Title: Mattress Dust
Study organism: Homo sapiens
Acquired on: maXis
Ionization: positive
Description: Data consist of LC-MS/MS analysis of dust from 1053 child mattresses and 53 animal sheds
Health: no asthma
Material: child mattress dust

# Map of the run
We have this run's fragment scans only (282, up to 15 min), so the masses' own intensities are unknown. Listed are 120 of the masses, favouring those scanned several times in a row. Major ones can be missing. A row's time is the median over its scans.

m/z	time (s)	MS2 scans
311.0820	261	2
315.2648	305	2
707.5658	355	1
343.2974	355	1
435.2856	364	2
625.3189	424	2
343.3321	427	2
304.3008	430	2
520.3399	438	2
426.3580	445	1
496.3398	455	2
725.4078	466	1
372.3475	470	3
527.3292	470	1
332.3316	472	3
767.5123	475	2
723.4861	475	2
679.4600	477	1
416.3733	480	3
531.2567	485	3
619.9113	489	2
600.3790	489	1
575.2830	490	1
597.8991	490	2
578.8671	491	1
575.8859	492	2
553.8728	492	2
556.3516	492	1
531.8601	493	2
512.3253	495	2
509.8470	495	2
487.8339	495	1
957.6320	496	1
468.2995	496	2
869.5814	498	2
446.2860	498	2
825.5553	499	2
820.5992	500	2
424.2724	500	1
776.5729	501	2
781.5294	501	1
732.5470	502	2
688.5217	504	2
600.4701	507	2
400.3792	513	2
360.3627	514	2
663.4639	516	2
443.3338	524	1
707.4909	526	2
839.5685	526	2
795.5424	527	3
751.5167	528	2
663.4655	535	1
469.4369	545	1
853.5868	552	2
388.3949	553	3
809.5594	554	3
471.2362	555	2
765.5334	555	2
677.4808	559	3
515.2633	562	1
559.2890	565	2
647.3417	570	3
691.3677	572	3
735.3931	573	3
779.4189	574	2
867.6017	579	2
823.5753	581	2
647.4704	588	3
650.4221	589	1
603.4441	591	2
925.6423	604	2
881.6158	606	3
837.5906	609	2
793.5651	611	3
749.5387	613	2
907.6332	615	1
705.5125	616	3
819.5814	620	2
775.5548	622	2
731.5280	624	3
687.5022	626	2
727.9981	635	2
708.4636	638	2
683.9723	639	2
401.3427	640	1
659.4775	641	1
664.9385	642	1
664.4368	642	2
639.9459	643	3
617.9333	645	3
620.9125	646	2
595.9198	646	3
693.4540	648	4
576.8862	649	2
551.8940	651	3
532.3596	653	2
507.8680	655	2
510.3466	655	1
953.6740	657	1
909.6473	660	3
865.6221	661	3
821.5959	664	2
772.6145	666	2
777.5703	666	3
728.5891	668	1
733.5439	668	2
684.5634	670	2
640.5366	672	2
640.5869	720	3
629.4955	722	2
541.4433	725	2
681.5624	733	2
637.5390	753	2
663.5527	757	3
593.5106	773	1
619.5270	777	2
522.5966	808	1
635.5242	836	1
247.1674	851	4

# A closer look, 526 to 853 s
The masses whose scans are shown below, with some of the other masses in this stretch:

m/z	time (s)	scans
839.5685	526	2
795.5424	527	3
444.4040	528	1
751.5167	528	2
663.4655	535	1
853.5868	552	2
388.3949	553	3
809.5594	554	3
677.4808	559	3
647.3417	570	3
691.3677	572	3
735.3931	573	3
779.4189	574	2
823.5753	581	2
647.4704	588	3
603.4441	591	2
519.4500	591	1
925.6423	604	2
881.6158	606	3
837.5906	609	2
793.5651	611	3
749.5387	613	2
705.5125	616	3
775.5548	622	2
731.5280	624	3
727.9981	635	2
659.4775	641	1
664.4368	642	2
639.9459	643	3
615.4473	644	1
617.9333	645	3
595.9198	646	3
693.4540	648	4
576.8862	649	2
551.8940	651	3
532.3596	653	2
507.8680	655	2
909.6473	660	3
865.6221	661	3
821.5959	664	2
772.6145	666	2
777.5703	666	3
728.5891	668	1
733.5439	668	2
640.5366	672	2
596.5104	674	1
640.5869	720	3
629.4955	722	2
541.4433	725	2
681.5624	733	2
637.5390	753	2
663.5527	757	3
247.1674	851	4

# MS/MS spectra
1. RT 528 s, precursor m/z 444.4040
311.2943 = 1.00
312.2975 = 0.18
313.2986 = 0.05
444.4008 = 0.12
Ion formula probably C26H54NO4+.
Possible structures for C26H54NO4 [M]+ (probability):
  CCCCCCCCCCCCCCCCCC(=O)OCC[N+](C)(C)CCOCCO (in silico): 11%
  other: 89%
Assigned peaks:
  444.4008 C26H54NO4+ precursor
  311.2943 C20H39O2+ (loss of C6H15NO2)

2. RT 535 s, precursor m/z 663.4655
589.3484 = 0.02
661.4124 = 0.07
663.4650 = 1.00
Ion formula probably C33H68NaO11+. This ion alone may not settle the call.

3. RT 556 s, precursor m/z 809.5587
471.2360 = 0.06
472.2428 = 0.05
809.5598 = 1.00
Ion formula probably C40H82NaO14+. This ion alone may not settle the call.

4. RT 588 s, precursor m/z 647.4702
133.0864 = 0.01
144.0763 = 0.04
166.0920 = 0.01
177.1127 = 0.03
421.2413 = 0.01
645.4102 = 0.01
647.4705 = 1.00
Ion C33H68NaO10+, likely [M+Na]+ of C33H68O10; structure open. A better scan would help confirm this.
Possible structures for C33H68O10 [M+Na]+ (probability):
  CCCCCCCCCCCCCCCOCCOCCOCCOCCOCCOCCOCCOCCOCCO: 17%
  CCCCCCCCCCCCOCC(C)OCC(C)OCC(C)OCCOCCOCCOCCOCCOCCO: 7%
  CCCCCCCCCCCCCOCCOCCOCCOCCOCCOCCOCCOCCOCCOCC: 6%
  other: 70%
Assigned peaks:
  647.4705 C33H68NaO10+ precursor
  421.2413 C18H38NaO9+

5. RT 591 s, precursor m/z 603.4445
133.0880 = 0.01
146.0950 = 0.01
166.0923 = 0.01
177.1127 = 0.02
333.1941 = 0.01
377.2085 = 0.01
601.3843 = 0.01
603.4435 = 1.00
Ion formula probably C31H64NaO9+. A better scan would help confirm this.

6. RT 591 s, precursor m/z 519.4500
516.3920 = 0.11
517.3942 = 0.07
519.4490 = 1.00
Composition C30H60N2NaO3+; not identified further. This ion alone may not settle the call.

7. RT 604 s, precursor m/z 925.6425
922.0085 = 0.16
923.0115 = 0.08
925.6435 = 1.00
Composition C46H94NaO16+; not identified further. This ion alone may not settle the call.

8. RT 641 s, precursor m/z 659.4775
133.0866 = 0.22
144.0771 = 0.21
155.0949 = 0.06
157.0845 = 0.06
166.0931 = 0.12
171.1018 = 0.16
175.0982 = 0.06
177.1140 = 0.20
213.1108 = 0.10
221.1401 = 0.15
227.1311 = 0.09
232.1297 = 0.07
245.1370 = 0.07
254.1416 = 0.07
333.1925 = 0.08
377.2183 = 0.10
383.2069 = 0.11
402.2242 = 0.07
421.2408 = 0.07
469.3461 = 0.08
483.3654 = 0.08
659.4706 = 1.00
Ion formula probably C34H68NaO10+. A better scan would help confirm this.
Possible structures for C34H68O10 [M+Na]+ (probability):
  CCCCCCCCCCCCCCCCCC(=O)OCCOCCOCCOCCOCCOCCOCCOCCO: 36%
  other: 64%
Assigned peaks:
  659.4706 C34H68NaO10+ precursor
  483.3654 C26H52NaO6+ (loss of C8H16O4)
  469.3461 C25H50NaO6+ (loss of C9H18O4)
  333.1925 C16H29O7+
  175.0982 C8H15O4+
  171.1018 C9H15O3+

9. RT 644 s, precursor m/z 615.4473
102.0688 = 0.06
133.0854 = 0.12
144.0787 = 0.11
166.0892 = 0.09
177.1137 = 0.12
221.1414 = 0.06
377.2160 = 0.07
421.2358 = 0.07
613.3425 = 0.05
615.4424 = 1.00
Tentatively CCCCCCCCCCCCCCCCCC(=O)OCCOCCOCCOCCOCCOCCOCCO or a related isomer (C32H64O9, [M+Na]+). Class: Fatty Acyls. This ion alone may not settle the call.
Assigned peaks:
  615.4424 C32H64NaO9+ precursor
  421.2358 C18H38NaO9+ (loss of C14H26)

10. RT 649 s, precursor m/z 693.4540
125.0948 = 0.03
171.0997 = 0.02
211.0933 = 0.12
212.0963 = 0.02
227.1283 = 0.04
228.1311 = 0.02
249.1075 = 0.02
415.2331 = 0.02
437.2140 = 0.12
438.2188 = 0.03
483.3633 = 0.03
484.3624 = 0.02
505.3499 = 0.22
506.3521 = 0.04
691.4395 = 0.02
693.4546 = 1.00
Ion formula probably C37H66NaO10+.
Assigned peaks:
  693.4546 C37H66NaO10+ precursor
  437.2140 C21H34NaO8+
  249.1075 C12H18NaO4+
  227.1283 C12H19O4+
  211.0933 C9H16NaO4+

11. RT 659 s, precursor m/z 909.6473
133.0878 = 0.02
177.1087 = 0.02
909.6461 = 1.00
Ion formula probably C46H94NaO15+. This ion alone may not settle the call.

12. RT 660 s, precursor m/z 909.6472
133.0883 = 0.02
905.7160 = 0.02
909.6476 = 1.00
Ion formula probably C46H94NaO15+. This ion alone may not settle the call.

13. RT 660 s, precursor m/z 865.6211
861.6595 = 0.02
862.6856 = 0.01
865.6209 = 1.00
Ion formula probably C44H90NaO14+. This ion alone may not settle the call.

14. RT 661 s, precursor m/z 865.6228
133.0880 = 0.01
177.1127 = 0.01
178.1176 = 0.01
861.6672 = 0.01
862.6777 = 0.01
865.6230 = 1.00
Ion formula probably C44H90NaO14+. This ion alone may not settle the call.

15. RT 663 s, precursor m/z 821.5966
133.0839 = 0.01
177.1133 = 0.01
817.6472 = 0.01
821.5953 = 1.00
Ion formula probably C42H86NaO13+. A better scan would help confirm this.

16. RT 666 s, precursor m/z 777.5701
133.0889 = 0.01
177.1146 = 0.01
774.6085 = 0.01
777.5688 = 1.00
Composition C40H82NaO12+; not identified further. This ion alone may not settle the call.

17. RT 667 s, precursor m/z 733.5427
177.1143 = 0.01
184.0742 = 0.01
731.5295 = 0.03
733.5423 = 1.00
Ion formula probably C38H78NaO11+. A better scan would help confirm this.

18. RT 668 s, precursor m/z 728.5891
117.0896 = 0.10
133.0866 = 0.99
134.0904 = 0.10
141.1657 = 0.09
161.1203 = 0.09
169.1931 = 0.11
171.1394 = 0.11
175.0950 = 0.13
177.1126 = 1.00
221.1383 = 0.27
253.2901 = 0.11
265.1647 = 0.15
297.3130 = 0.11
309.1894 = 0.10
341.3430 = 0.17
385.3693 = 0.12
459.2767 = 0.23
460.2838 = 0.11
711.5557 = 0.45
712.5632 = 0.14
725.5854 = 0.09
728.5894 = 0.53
Tentatively CCCCCCCCCCCCCCCCCCOCCOCCOCCOCCOCCOCCOCCOCCOCCOCCO or a related isomer (C38H78O11, [M+NH4]+). Class: Organooxygen compounds.
Possible structures for C38H78O11 [M+NH4]+ (probability):
  CCCCCCCCCCCCCCCCCCOCCOCCOCCOCCOCCOCCOCCOCCOCCOCCO: 38%
  other: 62%
Assigned peaks:
  728.5894 C38H82NO11+ precursor
  712.5632 C37H78NO11+ (loss of CH4)
  711.5557 C38H79O11+ (loss of NH3)
  459.2767 C20H43O11+
  385.3693 C24H49O3+
  341.3430 C22H45O2+
  309.1894 C14H29O7+
  297.3130 C20H41O+
  265.1647 C12H25O6+
  253.2901 C18H37+
  175.0950 C8H15O4+
  171.1394 C10H19O2+
  169.1931 C12H25+
  117.0896 C6H13O2+

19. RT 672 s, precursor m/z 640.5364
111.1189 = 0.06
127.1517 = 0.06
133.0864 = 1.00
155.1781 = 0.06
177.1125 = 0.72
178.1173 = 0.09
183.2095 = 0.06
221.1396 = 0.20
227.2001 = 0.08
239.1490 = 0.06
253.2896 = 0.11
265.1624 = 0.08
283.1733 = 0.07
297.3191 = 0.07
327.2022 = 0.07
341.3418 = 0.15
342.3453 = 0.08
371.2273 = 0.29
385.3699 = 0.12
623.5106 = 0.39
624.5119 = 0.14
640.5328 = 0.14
Tentatively CCCCCCCCCCCCCCCCCCOCCOCCOCCOCCOCCOCCOCCOCCO or a related isomer (C34H70O9, [M+NH4]+).
Assigned peaks:
  640.5328 C34H74NO9+ precursor
  623.5106 C34H71O9+ (loss of NH3)
  371.2273 C16H35O9+
  341.3418 C22H45O2+
  327.2022 C14H31O8+
  283.1733 C12H27O7+
  265.1624 C12H25O6+
  253.2896 C18H37+
  239.1490 C10H23O6+
  227.2001 C14H27O2+
  183.2095 C13H27+
  155.1781 C11H23+

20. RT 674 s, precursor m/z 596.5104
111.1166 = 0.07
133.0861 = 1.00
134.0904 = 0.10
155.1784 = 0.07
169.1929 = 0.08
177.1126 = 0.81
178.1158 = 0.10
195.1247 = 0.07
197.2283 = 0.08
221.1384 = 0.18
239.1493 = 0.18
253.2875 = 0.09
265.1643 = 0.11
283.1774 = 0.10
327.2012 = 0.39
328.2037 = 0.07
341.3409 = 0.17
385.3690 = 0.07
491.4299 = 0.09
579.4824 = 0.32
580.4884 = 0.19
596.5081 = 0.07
Tentatively CCCCCCCCCCCCCCCCCCOCCOCCOCCOCCOCCOCCOCCO or a related isomer (C32H66O8, [M+NH4]+). Class: Organooxygen compounds.
Assigned peaks:
  596.5081 C32H70NO8+ precursor
  579.4824 C32H67O8+ (loss of NH3)
  491.4299 C28H59O6+ (loss of C4H11NO2)
  327.2012 C14H31O8+
  265.1643 C12H25O6+
  253.2875 C18H37+
  239.1493 C10H23O6+
  197.2283 C14H29+
  155.1784 C11H23+
  111.1166 C8H15+

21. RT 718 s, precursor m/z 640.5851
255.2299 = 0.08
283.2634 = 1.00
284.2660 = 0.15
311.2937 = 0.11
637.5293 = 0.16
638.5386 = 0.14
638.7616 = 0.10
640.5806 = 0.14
Ion formula probably C39H78NO5+.
Assigned peaks:
  640.5806 C39H78NO5+ precursor
  311.2937 C20H39O2+
  283.2634 C18H35O2+
  255.2299 C16H31O2+

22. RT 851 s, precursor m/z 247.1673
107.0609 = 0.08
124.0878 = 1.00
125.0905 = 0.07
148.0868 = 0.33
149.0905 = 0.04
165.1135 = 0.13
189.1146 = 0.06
Ion formula probably C12H19N6+.
Assigned peaks:
  189.1146 C10H13N4+ (loss of C2H6N2)
  165.1135 C8H13N4+ (loss of C4H6N2)
  148.0868 C8H10N3+ (loss of C4H9N3)
  124.0878 C6H10N3+ (loss of C6H9N3)
  107.0609 C6H7N2+ (loss of C6H12N4)

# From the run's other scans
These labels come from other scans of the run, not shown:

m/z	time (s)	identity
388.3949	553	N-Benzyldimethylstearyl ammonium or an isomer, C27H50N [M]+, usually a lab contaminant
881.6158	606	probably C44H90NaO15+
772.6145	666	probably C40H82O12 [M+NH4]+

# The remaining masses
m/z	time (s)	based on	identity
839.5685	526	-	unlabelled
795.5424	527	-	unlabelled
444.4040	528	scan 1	tentatively C26H54NO4+
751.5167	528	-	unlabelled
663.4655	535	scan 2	tentatively C33H68NaO11+
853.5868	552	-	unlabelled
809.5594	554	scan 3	tentatively C40H82NaO14+
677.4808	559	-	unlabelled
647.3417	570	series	probably an ethoxylated polymer, one of a series with steps of C2H4O
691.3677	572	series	probably an ethoxylated polymer, one of a series with steps of C2H4O
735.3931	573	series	probably an ethoxylated polymer, one of a series with steps of C2H4O
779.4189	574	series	probably an ethoxylated polymer, one of a series with steps of C2H4O
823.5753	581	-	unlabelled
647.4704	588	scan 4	probably C33H68O10 [M+Na]+
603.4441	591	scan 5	tentatively C31H64NaO9+
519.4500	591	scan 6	probably C30H60N2NaO3+
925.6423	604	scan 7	probably C46H94NaO16+
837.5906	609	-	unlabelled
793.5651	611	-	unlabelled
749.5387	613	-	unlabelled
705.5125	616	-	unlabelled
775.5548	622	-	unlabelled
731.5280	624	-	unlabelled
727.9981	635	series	probably an ethoxylated polymer, one of a series with steps of C2H4O
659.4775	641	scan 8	tentatively C34H68NaO10+
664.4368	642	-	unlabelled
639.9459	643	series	probably an ethoxylated polymer, one of a series with steps of C2H4O
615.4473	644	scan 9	tentatively CCCCCCCCCCCCCCCCCC(=O)OCCOCCOCCOCCOCCOCCOCCO or an isomer, C32H64O9 [M+Na]+, usually a lab contaminant
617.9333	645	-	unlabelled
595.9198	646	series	probably an ethoxylated polymer, one of a series with steps of C2H4O
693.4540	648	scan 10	tentatively C37H66NaO10+
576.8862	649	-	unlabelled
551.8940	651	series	probably an ethoxylated polymer, one of a series with steps of C2H4O
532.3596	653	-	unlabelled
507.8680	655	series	probably an ethoxylated polymer, one of a series with steps of C2H4O
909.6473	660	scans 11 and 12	tentatively C46H94NaO15+
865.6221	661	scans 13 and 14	tentatively C44H90NaO14+
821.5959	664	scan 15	tentatively C42H86NaO13+
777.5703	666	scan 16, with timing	probably [M+Na]+ of the molecule that gives 772.6145 (C40H82O12)
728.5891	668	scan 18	tentatively CCCCCCCCCCCCCCCCCCOCCOCCOCCOCCOCCOCCOCCOCCOCCOCCO or an isomer, C38H78O11 [M+NH4]+, usually a lab contaminant
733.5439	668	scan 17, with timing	probably [M+Na]+ of the molecule that gives 728.5891 (C38H78O11), usually a lab contaminant
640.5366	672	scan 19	tentatively CCCCCCCCCCCCCCCCCCOCCOCCOCCOCCOCCOCCOCCOCCO or an isomer, C34H70O9 [M+NH4]+, usually a lab contaminant
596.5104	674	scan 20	tentatively CCCCCCCCCCCCCCCCCCOCCOCCOCCOCCOCCOCCOCCO or an isomer, C32H66O8 [M+NH4]+, usually a lab contaminant
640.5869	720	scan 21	tentatively C39H78NO5+
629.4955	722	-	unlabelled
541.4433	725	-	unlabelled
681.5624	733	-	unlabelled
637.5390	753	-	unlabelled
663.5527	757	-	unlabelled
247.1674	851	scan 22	tentatively C12H19N6+

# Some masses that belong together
- At 666 s, 2 masses probably come from one molecule, C40H82O12: 772.6145 [M+NH4]+ and 777.5703 [M+Na]+.
- At 668 s, 2 masses probably come from one molecule, tentatively CCCCCCCCCCCCCCCCCCOCCOCCOCCOCCOCCOCCOCCOCCOCCOCCO or an isomer (C38H78O11), usually a lab contaminant: 728.5891 [M+NH4]+ and 733.5439 [M+Na]+.